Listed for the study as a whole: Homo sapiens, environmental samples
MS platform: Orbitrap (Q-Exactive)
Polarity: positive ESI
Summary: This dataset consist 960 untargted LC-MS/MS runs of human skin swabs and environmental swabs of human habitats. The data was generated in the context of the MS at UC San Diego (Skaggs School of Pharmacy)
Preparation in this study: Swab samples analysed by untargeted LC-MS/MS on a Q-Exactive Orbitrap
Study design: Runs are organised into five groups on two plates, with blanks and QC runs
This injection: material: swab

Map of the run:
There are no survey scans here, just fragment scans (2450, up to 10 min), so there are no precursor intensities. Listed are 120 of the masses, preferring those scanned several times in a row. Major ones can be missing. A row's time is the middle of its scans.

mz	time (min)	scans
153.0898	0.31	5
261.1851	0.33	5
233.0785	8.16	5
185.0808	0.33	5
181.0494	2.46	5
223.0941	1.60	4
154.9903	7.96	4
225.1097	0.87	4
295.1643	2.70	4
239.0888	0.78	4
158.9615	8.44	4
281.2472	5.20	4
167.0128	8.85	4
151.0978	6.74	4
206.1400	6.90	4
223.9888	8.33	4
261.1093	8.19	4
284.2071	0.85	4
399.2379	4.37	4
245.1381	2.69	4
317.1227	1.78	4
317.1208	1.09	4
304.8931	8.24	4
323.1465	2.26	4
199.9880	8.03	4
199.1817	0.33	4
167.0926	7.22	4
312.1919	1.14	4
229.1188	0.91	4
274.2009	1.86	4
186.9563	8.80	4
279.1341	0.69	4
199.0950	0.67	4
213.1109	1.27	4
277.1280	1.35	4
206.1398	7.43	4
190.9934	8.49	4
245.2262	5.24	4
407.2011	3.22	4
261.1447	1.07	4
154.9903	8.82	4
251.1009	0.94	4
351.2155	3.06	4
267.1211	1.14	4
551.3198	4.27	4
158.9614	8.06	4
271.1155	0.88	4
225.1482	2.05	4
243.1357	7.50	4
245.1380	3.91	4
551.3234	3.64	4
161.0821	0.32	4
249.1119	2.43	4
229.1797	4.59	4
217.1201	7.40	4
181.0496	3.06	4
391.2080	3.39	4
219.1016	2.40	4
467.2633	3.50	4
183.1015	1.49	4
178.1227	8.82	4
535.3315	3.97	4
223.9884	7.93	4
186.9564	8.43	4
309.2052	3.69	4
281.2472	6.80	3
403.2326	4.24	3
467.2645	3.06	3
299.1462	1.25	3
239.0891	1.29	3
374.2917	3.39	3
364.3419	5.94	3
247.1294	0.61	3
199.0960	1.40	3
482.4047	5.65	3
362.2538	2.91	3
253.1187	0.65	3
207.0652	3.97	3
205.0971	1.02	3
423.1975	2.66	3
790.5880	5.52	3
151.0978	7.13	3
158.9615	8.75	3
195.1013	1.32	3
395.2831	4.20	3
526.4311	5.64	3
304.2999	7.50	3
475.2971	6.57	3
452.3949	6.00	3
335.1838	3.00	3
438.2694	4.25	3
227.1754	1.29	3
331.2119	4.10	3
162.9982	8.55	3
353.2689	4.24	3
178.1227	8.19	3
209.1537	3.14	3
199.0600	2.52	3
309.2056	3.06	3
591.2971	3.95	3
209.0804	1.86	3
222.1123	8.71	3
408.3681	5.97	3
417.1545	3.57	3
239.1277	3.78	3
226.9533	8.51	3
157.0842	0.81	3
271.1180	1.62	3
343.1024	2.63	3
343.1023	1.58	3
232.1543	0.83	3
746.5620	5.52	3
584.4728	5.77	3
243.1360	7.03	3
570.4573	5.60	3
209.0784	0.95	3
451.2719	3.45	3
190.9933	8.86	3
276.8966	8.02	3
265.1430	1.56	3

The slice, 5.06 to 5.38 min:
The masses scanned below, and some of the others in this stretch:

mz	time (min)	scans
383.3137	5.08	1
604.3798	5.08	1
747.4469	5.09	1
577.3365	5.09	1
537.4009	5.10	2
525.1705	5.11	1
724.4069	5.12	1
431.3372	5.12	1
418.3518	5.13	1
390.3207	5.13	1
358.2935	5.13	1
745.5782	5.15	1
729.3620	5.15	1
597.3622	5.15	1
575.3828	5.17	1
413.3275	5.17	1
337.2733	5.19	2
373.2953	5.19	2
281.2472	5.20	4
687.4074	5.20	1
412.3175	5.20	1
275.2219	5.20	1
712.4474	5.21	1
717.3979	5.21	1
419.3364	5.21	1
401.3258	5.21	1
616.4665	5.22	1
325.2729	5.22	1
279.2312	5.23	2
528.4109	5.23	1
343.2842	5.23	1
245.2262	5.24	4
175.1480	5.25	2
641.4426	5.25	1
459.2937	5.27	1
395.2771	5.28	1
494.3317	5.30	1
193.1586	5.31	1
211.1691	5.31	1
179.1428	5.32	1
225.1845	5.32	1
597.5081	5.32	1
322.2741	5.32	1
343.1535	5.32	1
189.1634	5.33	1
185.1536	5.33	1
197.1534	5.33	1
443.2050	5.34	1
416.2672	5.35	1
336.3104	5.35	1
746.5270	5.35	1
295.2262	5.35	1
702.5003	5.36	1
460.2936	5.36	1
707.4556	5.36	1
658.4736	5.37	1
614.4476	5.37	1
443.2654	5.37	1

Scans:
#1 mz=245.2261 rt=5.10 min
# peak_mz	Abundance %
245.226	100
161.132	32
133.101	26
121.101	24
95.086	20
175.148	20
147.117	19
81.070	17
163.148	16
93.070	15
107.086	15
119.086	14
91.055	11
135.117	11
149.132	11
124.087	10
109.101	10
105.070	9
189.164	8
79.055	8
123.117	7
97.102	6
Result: Composition C18H29+; not identified further.
Peak assignments: 79.055 C6H7+; 81.070 C6H9+; 91.055 C7H7+; 93.070 C7H9+; 95.086 C7H11+; 97.102 C7H13+; 105.070 C8H9+; 107.086 C8H11+; 109.101 C8H13+; 119.086 C9H11+; 121.101 C9H13+; 123.117 C9H15+; 133.101 C10H13+; 135.117 C10H15+; 147.117 C11H15+ loss of C7H14; 149.132 C11H17+ loss of C7H12; 161.132 C12H17+ loss of C6H12; 163.148 C12H19+ loss of C6H10; 175.148 C13H19+ loss of C5H10; 189.164 C14H21+ loss of C4H8; 245.226 C18H29+ precursor

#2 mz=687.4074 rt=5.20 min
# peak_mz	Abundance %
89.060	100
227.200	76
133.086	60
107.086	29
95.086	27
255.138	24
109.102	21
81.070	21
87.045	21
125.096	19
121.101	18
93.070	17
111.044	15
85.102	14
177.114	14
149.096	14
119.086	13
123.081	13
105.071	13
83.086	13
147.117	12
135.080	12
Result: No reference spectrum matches. Ranked ion formulas (unconfirmed): C39H59O10+, score 0.17; C34H59N2O12+, score 0.11. Low-mass fragments fit 147.117 C11H15+, 121.101 C9H13+, 119.086 C9H11+, 111.044 C6H7O2+, 109.102 C8H13+, 107.086 C8H11+, 95.086 C7H11+, 93.070 C7H9+, 89.060 C4H9O2+, 87.045 C4H7O2+, 85.102 C6H13+, 83.086 C6H11+, 81.070 C6H9+. Possible markers: 89.060 (polyethylene glycol unit).

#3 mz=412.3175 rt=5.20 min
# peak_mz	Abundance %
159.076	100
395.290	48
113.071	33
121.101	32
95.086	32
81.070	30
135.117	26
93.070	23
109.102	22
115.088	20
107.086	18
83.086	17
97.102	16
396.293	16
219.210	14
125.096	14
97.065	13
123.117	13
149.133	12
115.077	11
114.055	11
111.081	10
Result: C22H41N3O4, seen as [M+H]+: FA 16:1 amide of citrulline.
Peak assignments: 81.070 C6H9+; 83.086 C6H11+; 93.070 C7H9+; 95.086 C7H11+; 97.065 C6H9O+; 97.102 C7H13+; 107.086 C8H11+; 109.102 C8H13+; 111.081 C7H11O+; 113.071 C5H9N2O+; 114.055 C5H8NO2+; 121.101 C9H13+; 123.117 C9H15+; 135.117 C10H15+; 149.133 C11H17+; 159.076 C6H11N2O3+; 219.210 C16H27+; 395.290 C22H39N2O4+ loss of NH3

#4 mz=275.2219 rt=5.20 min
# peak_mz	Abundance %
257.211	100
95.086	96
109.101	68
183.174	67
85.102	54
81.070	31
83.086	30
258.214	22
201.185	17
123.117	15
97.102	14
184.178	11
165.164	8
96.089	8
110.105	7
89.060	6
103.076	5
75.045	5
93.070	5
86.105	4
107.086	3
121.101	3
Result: Probably MG 12:0, C15H30O4, as [M+H]+.
Peak assignments: 75.045 C3H7O2+; 81.070 C6H9+; 83.086 C6H11+; 85.102 C6H13+; 93.070 C7H9+; 95.086 C7H11+; 97.102 C7H13+; 103.076 C5H11O2+; 109.101 C8H13+; 123.117 C9H15+; 165.164 C12H21+; 183.174 C12H23O+ loss of C3H8O3; 201.185 C12H25O2+ loss of C3H6O2; 257.211 C15H29O3+ loss of H2O

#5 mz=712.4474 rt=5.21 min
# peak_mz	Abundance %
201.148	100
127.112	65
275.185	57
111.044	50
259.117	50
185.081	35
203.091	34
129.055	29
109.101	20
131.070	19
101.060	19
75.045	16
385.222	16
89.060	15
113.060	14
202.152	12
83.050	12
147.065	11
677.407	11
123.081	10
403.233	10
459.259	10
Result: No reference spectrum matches. Ranked ion formulas (unconfirmed): C34H66NO14+, score 0.51. If right, neutral C34H62O14, [M+NH4]+. Assuming C34H66NO14+: fragment formulas: 403.233 C20H35O8+, 385.222 C20H33O7+, 275.185 C14H27O5+, 259.117 C12H19O6+, 203.091 C9H15O5+, 201.148 C11H21O3+, 185.081 C9H13O4+, 147.065 C6H11O4+, 131.070 C6H11O3+, 129.055 C6H9O3+, 127.112 C8H15O+, 113.060 C6H9O2+, 111.044 C6H7O2+, 109.101 C8H13+, 101.060 C5H9O2+, 89.060 C4H9O2+, 83.050 C5H7O+, 75.045 C3H7O2+.

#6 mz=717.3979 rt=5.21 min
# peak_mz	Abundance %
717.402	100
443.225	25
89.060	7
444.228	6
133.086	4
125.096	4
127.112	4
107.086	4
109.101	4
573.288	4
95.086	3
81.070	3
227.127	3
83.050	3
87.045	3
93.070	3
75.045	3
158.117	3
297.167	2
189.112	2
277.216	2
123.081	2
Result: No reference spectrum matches. No formula scored well. Low-mass fragments fit 127.112 C8H15O+, 109.101 C8H13+, 107.086 C8H11+, 95.086 C7H11+, 93.070 C7H9+, 89.060 C4H9O2+, 87.045 C4H7O2+, 83.050 C5H7O+, 81.070 C6H9+, 75.045 C3H7O2+. Possible markers: 89.060 (polyethylene glycol unit).

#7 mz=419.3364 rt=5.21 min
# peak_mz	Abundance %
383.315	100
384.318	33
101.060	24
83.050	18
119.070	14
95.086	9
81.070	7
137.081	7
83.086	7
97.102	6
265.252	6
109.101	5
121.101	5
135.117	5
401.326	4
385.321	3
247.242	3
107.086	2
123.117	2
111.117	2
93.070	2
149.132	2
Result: Tentatively CCCCCCC(O)CCCCCCCCCCC(=O)OCC(CO)(CO)CO or a related isomer (C23H46O6, [M+H]+).
Possible structures for C23H46O6 [M+H]+ (probability): CCCCCCC(O)CCCCCCCCCCC(=O)OCC(CO)(CO)CO, p=0.32; something else, p=0.68
Peak assignments: 81.070 C6H9+; 83.050 C5H7O+; 83.086 C6H11+; 95.086 C7H11+; 97.102 C7H13+; 101.060 C5H9O2+; 109.101 C8H13+; 119.070 C5H11O3+; 121.101 C9H13+; 135.117 C10H15+; 137.081 C5H13O4+; 383.315 C23H43O4+ loss of 2 H2O; 401.326 C23H45O5+ loss of H2O

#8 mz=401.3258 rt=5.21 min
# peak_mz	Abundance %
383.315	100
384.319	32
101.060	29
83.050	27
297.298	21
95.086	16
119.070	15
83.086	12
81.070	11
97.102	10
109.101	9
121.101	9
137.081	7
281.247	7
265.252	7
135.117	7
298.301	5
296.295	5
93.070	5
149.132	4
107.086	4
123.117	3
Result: Appears at about the same time as scan 7, and the two masses fit one molecule, C23H46O6, as [M+H]+ there and [M+H-H2O]+ here. From this scan alone: Tentatively CCCCCCCCC=CCCCCCCCC(=O)OCC(CO)(CO)CO or a related isomer (C23H44O5, [M+H]+).
Peak assignments: 81.070 C6H9+; 83.050 C5H7O+; 83.086 C6H11+; 93.070 C7H9+; 95.086 C7H11+; 97.102 C7H13+; 101.060 C5H9O2+; 109.101 C8H13+; 119.070 C5H11O3+; 121.101 C9H13+; 135.117 C10H15+; 137.081 C5H13O4+; 265.252 C18H33O+; 281.247 C18H33O2+; 383.315 C23H43O4+ loss of H2O

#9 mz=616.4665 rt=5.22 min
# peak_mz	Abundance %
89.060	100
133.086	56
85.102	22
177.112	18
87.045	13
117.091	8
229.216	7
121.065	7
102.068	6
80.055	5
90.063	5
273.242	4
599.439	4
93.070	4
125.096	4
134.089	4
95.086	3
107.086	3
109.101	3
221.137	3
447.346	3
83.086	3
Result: Tentatively CCCCCCCCCCOCCOCCOCCOCCOCCOCCOCCOCCOCCOCCO or a related isomer (C30H62O11, [M+NH4]+). Class: Organooxygen compounds.
Peak assignments: 85.102 C6H13+; 87.045 C4H7O2+; 89.060 C4H9O2+; 117.091 C6H13O2+; 121.065 C8H9O+; 133.086 C6H13O3+; 177.112 C8H17O4+; 229.216 C14H29O2+; 273.242 C16H33O3+; 599.439 C30H63O11+ loss of NH3

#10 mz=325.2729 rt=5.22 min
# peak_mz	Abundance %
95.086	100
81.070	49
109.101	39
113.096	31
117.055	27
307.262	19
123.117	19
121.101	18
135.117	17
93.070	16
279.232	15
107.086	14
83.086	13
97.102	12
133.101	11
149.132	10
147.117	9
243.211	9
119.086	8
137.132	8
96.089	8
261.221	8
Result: Ion C20H37O3+, likely [M+H]+ of C20H36O3; structure open. Class: Fatty Acyls.
Peak assignments: 81.070 C6H9+; 83.086 C6H11+; 93.070 C7H9+; 95.086 C7H11+; 97.102 C7H13+; 107.086 C8H11+; 109.101 C8H13+; 113.096 C7H13O+; 117.055 C5H9O3+; 119.086 C9H11+; 121.101 C9H13+; 123.117 C9H15+; 133.101 C10H13+; 135.117 C10H15+; 137.132 C10H17+; 147.117 C11H15+; 149.132 C11H17+; 243.211 C18H27+; 261.221 C18H29O+; 279.232 C18H31O2+ loss of C2H6O; 307.262 C20H35O2+ loss of H2O

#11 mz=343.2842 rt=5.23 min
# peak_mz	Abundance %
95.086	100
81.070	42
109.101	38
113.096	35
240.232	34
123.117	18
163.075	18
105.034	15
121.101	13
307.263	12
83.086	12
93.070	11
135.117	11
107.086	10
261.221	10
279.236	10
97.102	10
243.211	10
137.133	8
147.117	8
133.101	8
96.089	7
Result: Tentatively the lipid FA 18:1;O2 ethyl ester (C20H38O4, [M+H]+).
Peak assignments: 81.070 C6H9+; 83.086 C6H11+; 93.070 C7H9+; 95.086 C7H11+; 97.102 C7H13+; 105.034 C7H5O+; 107.086 C8H11+; 109.101 C8H13+; 113.096 C7H13O+; 121.101 C9H13+; 123.117 C9H15+; 133.101 C10H13+; 135.117 C10H15+; 137.133 C10H17+; 147.117 C11H15+; 243.211 C18H27+; 261.221 C18H29O+; 307.263 C20H35O2+ loss of 2 H2O

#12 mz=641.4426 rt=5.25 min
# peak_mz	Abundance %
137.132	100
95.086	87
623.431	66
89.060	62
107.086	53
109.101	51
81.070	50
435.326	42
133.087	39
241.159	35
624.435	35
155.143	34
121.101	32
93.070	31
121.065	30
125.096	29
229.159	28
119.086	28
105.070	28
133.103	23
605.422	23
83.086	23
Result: Tentative composition C32H65O12+. A better scan would help confirm this.
Possible structures for C32H64O12 [M+H]+ (probability): CCCCCCCCCCCC(=O)OCCOCCOCCOCCOCCOCCOCCOCCOCCOCCO, p=0.41; something else, p=0.59
Peak assignments: 81.070 C6H9+; 83.086 C6H11+; 89.060 C4H9O2+; 93.070 C7H9+; 95.086 C7H11+; 105.070 C8H9+; 107.086 C8H11+; 109.101 C8H13+; 119.086 C9H11+; 121.065 C8H9O+; 121.101 C9H13+; 137.132 C10H17+; 155.143 C10H19O+; 229.159 C16H21O+; 241.159 C17H21O+

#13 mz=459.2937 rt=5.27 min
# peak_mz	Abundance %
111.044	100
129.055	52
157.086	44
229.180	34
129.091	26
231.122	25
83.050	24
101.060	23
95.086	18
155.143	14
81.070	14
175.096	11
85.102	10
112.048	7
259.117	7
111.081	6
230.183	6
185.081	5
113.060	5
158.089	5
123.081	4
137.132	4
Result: Tentative composition C22H44NaO8+. Another ion of the same compound would help confirm this.
Peak assignments: 81.070 C6H9+; 83.050 C5H7O+; 85.102 C6H13+; 95.086 C7H11+; 101.060 C5H9O2+; 111.044 C6H7O2+; 111.081 C7H11O+; 113.060 C6H9O2+; 129.055 C6H9O3+; 129.091 C7H13O2+; 155.143 C10H19O+; 157.086 C8H13O3+; 175.096 C8H15O4+; 185.081 C9H13O4+; 229.180 C13H25O3+; 231.122 C11H19O5+

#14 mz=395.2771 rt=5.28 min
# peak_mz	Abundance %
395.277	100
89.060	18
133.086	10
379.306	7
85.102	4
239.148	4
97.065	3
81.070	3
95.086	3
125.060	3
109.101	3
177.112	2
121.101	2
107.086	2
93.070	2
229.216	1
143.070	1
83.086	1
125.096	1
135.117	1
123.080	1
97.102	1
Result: Tentative composition C21H40NaO5+.
Peak assignments: 81.070 C6H9+; 83.086 C6H11+; 85.102 C6H13+; 93.070 C7H9+; 95.086 C7H11+; 97.065 C6H9O+; 97.102 C7H13+; 107.086 C8H11+; 109.101 C8H13+; 121.101 C9H13+; 125.060 C7H9O2+; 135.117 C10H15+; 143.070 C7H11O3+; 229.216 C14H29O2+; 395.277 C21H40NaO5+ precursor

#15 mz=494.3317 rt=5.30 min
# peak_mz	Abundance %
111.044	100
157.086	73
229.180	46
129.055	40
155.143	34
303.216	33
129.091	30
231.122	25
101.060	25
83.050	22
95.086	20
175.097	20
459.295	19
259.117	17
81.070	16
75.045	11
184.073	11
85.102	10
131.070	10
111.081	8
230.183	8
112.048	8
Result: Tentative composition C24H48NO9+.
Peak assignments: 75.045 C3H7O2+; 81.070 C6H9+; 83.050 C5H7O+; 85.102 C6H13+; 95.086 C7H11+; 101.060 C5H9O2+; 111.044 C6H7O2+; 111.081 C7H11O+; 129.055 C6H9O3+; 129.091 C7H13O2+; 131.070 C6H11O3+; 155.143 C10H19O+; 157.086 C8H13O3+; 175.097 C8H15O4+; 229.180 C13H25O3+; 231.122 C11H19O5+; 259.117 C12H19O6+; 303.216 C16H31O5+; 459.295 C24H43O8+ loss of H2O + NH3

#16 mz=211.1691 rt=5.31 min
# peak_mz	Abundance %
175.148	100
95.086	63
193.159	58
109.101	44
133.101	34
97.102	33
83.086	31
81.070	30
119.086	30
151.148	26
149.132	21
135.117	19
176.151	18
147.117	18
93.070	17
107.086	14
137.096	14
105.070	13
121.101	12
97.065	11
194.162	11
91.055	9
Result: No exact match. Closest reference: 3-hydroxylauric acid, CCCCCCCCCC(O)CC(=O)O ([M+H-H2O]+ 199.1693), shifted by +12.0000 (+C). That gives C13H23O2+. Treat the relationship as a lead only.
Peak assignments: 81.070 C6H9+; 83.086 C6H11+; 91.055 C7H7+; 93.070 C7H9+; 95.086 C7H11+; 97.065 C6H9O+; 97.102 C7H13+; 105.070 C8H9+; 107.086 C8H11+; 109.101 C8H13+; 121.101 C9H13+ loss of C4H10O2; 133.101 C10H13+; 135.117 C10H15+ loss of C3H8O2; 137.096 C9H13O+ loss of C4H10O; 147.117 C11H15+; 149.132 C11H17+ loss of C2H6O2; 151.148 C11H19+ loss of C2H4O2; 175.148 C13H19+ loss of 2 H2O; 193.159 C13H21O+ loss of H2O

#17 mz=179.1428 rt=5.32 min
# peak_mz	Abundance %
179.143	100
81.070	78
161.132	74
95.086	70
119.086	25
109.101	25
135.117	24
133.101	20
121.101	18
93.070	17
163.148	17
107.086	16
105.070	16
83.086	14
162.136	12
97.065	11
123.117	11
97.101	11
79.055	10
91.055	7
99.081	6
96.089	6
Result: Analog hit: FA 14:1 | [M+H-H2O]+ | delta -30.0470 | -C2H6. Ion formula C12H19O+. The link is tentative.
Peak assignments: 79.055 C6H7+; 81.070 C6H9+ loss of C6H10O; 83.086 C6H11+ loss of C6H8O; 91.055 C7H7+ loss of C5H12O; 93.070 C7H9+ loss of C5H10O; 95.086 C7H11+ loss of C5H8O; 97.065 C6H9O+ loss of C6H10; 97.101 C7H13+ loss of C5H6O; 99.081 C6H11O+ loss of C6H8; 105.070 C8H9+ loss of C4H10O; 107.086 C8H11+ loss of C4H8O; 109.101 C8H13+ loss of C4H6O; 119.086 C9H11+ loss of C3H8O; 121.101 C9H13+ loss of C3H6O; 123.117 C9H15+ loss of C3H4O; 133.101 C10H13+ loss of C2H6O; 135.117 C10H15+ loss of C2H4O; 161.132 C12H17+ loss of H2O; 179.143 C12H19O+ precursor

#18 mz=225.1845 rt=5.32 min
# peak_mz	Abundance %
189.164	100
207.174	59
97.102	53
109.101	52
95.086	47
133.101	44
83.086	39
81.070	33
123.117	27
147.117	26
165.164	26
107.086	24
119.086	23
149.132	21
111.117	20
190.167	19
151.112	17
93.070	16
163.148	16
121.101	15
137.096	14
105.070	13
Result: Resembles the [M+H-H2O]+ spectrum of 12-Hydroxy lauric acid (O=C(O)CCCCCCCCCCCO, m/z 199.1693); the precursor differs by +C2H2. That gives C14H25O2+. Likely change: C2H2 more (two carbons and a double bond). Treat the relationship as a lead only.
Peak assignments: 81.070 C6H9+; 83.086 C6H11+; 93.070 C7H9+; 95.086 C7H11+; 97.102 C7H13+; 105.070 C8H9+; 107.086 C8H11+; 109.101 C8H13+; 111.117 C8H15+; 119.086 C9H11+; 121.101 C9H13+; 123.117 C9H15+; 137.096 C9H13O+ loss of C5H12O; 147.117 C11H15+; 149.132 C11H17+ loss of C3H8O2; 151.112 C10H15O+ loss of C4H10O; 163.148 C12H19+ loss of C2H6O2; 165.164 C12H21+ loss of C2H4O2; 189.164 C14H21+ loss of 2 H2O; 207.174 C14H23O+ loss of H2O

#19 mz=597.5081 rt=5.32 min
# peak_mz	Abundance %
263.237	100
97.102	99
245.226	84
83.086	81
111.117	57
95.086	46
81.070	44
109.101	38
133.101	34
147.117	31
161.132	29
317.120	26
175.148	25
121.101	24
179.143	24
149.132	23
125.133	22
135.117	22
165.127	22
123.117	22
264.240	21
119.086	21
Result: Composition C36H69O6+; not identified further. Class: Fatty Acyls.
Peak assignments: 81.070 C6H9+; 83.086 C6H11+; 95.086 C7H11+; 97.102 C7H13+; 109.101 C8H13+; 111.117 C8H15+; 119.086 C9H11+; 121.101 C9H13+; 123.117 C9H15+; 125.133 C9H17+; 133.101 C10H13+; 135.117 C10H15+; 147.117 C11H15+; 149.132 C11H17+; 161.132 C12H17+; 165.127 C11H17O+; 175.148 C13H19+; 179.143 C12H19O+; 245.226 C18H29+; 263.237 C18H31O+

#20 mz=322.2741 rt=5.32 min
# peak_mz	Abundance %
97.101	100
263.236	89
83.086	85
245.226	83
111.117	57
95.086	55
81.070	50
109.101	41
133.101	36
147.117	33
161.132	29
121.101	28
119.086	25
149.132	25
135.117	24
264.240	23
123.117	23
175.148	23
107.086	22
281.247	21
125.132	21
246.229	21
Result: Composition C20H36NO2+; not identified further.
Peak assignments: 81.070 C6H9+; 83.086 C6H11+; 95.086 C7H11+; 97.101 C7H13+; 107.086 C8H11+; 109.101 C8H13+; 111.117 C8H15+; 119.086 C9H11+; 121.101 C9H13+; 123.117 C9H15+; 125.132 C9H17+; 133.101 C10H13+; 135.117 C10H15+; 147.117 C11H15+; 149.132 C11H17+; 161.132 C12H17+; 175.148 C13H19+; 245.226 C18H29+ loss of C2H7NO2; 263.236 C18H31O+ loss of C2H5NO; 281.247 C18H33O2+ loss of C2H3N

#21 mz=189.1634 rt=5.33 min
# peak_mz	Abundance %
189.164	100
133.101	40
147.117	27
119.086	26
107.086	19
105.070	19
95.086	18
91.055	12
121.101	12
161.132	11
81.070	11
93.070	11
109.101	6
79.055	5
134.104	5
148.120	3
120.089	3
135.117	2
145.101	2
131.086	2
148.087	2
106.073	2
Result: Composition C14H21+; not identified further. Possibly formed in the source.
Peak assignments: 79.055 C6H7+; 81.070 C6H9+; 91.055 C7H7+ loss of C7H14; 93.070 C7H9+ loss of C7H12; 95.086 C7H11+ loss of C7H10; 105.070 C8H9+ loss of C6H12; 107.086 C8H11+ loss of C6H10; 109.101 C8H13+ loss of C6H8; 119.086 C9H11+ loss of C5H10; 121.101 C9H13+ loss of C5H8; 131.086 C10H11+ loss of C4H10; 133.101 C10H13+ loss of C4H8; 135.117 C10H15+ loss of C4H6; 145.101 C11H13+ loss of C3H8; 147.117 C11H15+ loss of C3H6; 161.132 C12H17+ loss of C2H4; 189.164 C14H21+ precursor

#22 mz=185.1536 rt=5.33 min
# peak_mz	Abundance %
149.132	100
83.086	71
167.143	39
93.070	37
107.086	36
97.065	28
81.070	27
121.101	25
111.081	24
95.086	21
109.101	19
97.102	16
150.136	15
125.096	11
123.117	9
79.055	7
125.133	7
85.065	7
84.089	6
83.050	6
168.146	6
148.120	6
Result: [M+H]+ of C11H20O2; probably delta-Undecalactone, CCCCCCC1CCCC(=O)O1 or a near isomer.
Possible structures (probability): delta-Undecalactone, CCCCCCC1CCCC(=O)O1 as [M+H]+, p=0.12; 3S-hydroxy-undecanoic acid, CCCCCCCCC(O)CC(=O)O as [M+H-H2O]+, p=0.05; gamma-Undecalactone, CCCCCCCC1CCC(=O)O1 as [M+H]+, p=0.05; CCCCCCC1(C)CCC(=O)O1 as [M+H]+, p=0.04; something else, p=0.74
Peak assignments: 79.055 C6H7+; 81.070 C6H9+; 83.050 C5H7O+; 83.086 C6H11+; 85.065 C5H9O+; 93.070 C7H9+; 95.086 C7H11+ loss of C4H10O2; 97.065 C6H9O+ loss of C5H12O; 97.102 C7H13+ loss of C4H8O2; 107.086 C8H11+; 109.101 C8H13+ loss of C3H8O2; 111.081 C7H11O+ loss of C4H10O; 121.101 C9H13+; 123.117 C9H15+ loss of C2H6O2; 125.133 C9H17+ loss of C2H4O2; 149.132 C11H17+ loss of 2 H2O; 167.143 C11H19O+ loss of H2O

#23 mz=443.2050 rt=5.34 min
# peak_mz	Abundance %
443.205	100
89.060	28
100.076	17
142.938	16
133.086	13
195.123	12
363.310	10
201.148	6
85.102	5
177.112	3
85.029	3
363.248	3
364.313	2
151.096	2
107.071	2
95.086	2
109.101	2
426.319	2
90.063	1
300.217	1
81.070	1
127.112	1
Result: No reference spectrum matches. No formula scored well. Low-mass fragments fit 109.101 C8H13+, 107.071 C4H11O3+, 100.076 C5H10NO+, 95.086 C7H11+, 89.060 C4H9O2+, 85.102 C6H13+, 85.029 C4H5O2+. Possible markers: 89.060 (polyethylene glycol unit).

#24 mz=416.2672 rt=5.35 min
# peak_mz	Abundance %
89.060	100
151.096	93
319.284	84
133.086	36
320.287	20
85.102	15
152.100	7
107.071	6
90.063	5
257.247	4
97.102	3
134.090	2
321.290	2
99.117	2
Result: [M+NH4]+ of C18H38O7S; probably 2-[2-(2-dodecoxyethoxy)ethoxy]ethyl hydrogen sulfate, CCCCCCCCCCCCOCCOCCOCCOS(=O)(=O)O or a near isomer. Class: Organic sulfuric acids and derivatives.
Peak assignments: 85.102 C6H13+; 89.060 C4H9O2+; 107.071 C4H11O3+; 133.086 C6H13O3+; 151.096 C6H15O4+; 319.284 C18H39O4+ loss of H3NO3S

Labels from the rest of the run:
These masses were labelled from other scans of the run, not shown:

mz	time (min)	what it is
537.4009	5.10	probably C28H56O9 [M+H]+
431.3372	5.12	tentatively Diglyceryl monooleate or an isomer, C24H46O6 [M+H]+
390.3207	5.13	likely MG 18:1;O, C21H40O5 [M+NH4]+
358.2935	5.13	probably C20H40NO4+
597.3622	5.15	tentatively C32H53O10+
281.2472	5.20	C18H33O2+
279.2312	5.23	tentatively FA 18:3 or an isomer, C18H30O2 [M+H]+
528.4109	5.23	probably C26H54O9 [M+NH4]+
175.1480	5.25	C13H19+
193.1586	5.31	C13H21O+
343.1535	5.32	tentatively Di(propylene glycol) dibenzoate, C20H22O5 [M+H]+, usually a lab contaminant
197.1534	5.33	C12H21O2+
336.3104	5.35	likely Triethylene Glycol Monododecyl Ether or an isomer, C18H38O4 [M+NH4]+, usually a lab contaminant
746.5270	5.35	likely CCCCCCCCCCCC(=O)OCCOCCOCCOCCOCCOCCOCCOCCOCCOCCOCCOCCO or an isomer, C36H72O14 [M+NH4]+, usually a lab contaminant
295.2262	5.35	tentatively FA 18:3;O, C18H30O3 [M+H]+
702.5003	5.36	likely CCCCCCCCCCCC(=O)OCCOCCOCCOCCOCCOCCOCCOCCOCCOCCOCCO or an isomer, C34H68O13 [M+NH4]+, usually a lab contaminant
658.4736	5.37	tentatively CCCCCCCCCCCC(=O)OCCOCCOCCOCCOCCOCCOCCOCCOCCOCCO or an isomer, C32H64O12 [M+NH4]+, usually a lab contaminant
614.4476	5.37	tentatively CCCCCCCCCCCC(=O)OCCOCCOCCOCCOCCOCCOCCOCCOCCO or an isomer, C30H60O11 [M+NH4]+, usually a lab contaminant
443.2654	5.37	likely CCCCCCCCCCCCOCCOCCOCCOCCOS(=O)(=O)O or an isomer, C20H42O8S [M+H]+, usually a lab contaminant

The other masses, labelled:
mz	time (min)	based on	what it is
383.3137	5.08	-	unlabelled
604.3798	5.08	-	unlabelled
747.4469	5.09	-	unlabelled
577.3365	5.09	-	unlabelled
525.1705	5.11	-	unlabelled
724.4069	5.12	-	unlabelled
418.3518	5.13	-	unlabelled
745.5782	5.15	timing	probably [2M+H]+ of the molecule that gives 390.3207 (likely MG 18:1;O)
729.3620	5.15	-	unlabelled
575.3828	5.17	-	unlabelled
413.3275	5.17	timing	probably [M+H-H2O]+ of the molecule that gives 431.3372 (tentatively Diglyceryl monooleate or an isomer)
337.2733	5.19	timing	probably [M+H-2H2O]+ of the molecule that gives 390.3207 (likely MG 18:1;O)
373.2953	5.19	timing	probably [M+H]+ of the molecule that gives 390.3207 (likely MG 18:1;O)
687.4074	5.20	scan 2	unlabelled
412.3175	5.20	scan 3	putatively FA 16:1 amide of citrulline, C22H41N3O4 [M+H]+
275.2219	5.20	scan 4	likely MG 12:0, C15H30O4 [M+H]+
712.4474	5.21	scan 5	unlabelled
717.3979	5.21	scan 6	unlabelled
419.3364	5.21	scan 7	tentatively CCCCCCC(O)CCCCCCCCCCC(=O)OCC(CO)(CO)CO or an isomer, C23H46O6 [M+H]+
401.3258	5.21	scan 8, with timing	tentatively CCCCCCCCC=CCCCCCCCC(=O)OCC(CO)(CO)CO or an isomer, C23H44O5 [M+H]+, though it may just be [M+H-H2O]+ of the molecule that gives 419.3364 (tentatively CCCCCCC(O)CCCCCCCCCCC(=O)OCC(CO)(CO)CO or an isomer)
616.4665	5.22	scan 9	tentatively CCCCCCCCCCOCCOCCOCCOCCOCCOCCOCCOCCOCCOCCO or an isomer, C30H62O11 [M+NH4]+, usually a lab contaminant
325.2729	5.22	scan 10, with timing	probably [M+H-H2O]+ of the molecule that gives 343.2842 (tentatively FA 18:1;O2 ethyl ester)
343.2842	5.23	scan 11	tentatively FA 18:1;O2 ethyl ester, C20H38O4 [M+H]+
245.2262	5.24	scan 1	C18H29+
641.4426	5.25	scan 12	tentatively C32H65O12+
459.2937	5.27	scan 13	tentatively C22H44NaO8+
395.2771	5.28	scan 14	tentatively C21H40NaO5+
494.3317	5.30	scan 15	tentatively C24H48NO9+
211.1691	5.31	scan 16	C13H23O2+
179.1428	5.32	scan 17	C12H19O+
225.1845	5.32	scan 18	C14H25O2+
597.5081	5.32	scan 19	C36H69O6+
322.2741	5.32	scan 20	C20H36NO2+
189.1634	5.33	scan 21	C14H21+
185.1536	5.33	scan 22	likely delta-Undecalactone or an isomer, C11H20O2 [M+H]+
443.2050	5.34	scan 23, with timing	probably [M+2Na-H]+ of the molecule that gives 416.2672 (C18H38O7S), usually a lab contaminant
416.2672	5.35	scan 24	likely 2-[2-(2-dodecoxyethoxy)ethoxy]ethyl hydrogen sulfate or an isomer, C18H38O7S [M+NH4]+, usually a lab contaminant
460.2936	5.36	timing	probably [M+NH4]+ of the molecule that gives 443.2654 (likely CCCCCCCCCCCCOCCOCCOCCOCCOS(=O)(=O)O or an isomer), usually a lab contaminant
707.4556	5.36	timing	probably [M+Na]+ of the molecule that gives 702.5003 (C34H68O13), usually a lab contaminant

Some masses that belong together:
- At 5.12 min, 2 masses probably come from one molecule, tentatively Diglyceryl monooleate or an isomer (C24H46O6): 431.3372 [M+H]+ and 413.3275 [M+H-H2O]+.
- At 5.13 min, 4 masses probably come from one molecule, likely MG 18:1;O (C21H40O5): 390.3207 [M+NH4]+, 373.2953 [M+H]+, 337.2733 [M+H-2H2O]+ and 745.5782 [2M+H]+.
- At 5.23 min, 2 masses probably come from one molecule, tentatively FA 18:1;O2 ethyl ester (C20H38O4): 343.2842 [M+H]+ and 325.2729 [M+H-H2O]+.
- At 5.35 min, 2 masses probably come from one molecule, likely 2-[2-(2-dodecoxyethoxy)ethoxy]ethyl hydrogen sulfate or an isomer (C18H38O7S), usually a lab contaminant: 416.2672 [M+NH4]+ and 443.2050 [M+2Na-H]+.
- At 5.36 min, 2 masses probably come from one molecule, likely CCCCCCCCCCCC(=O)OCCOCCOCCOCCOCCOCCOCCOCCOCCOCCOCCO or an isomer (C34H68O13), usually a lab contaminant: 702.5003 [M+NH4]+ and 707.4556 [M+Na]+.
- At 5.37 min, 2 masses probably come from one molecule, likely CCCCCCCCCCCCOCCOCCOCCOCCOS(=O)(=O)O or an isomer (C20H42O8S), usually a lab contaminant: 443.2654 [M+H]+ and 460.2936 [M+NH4]+.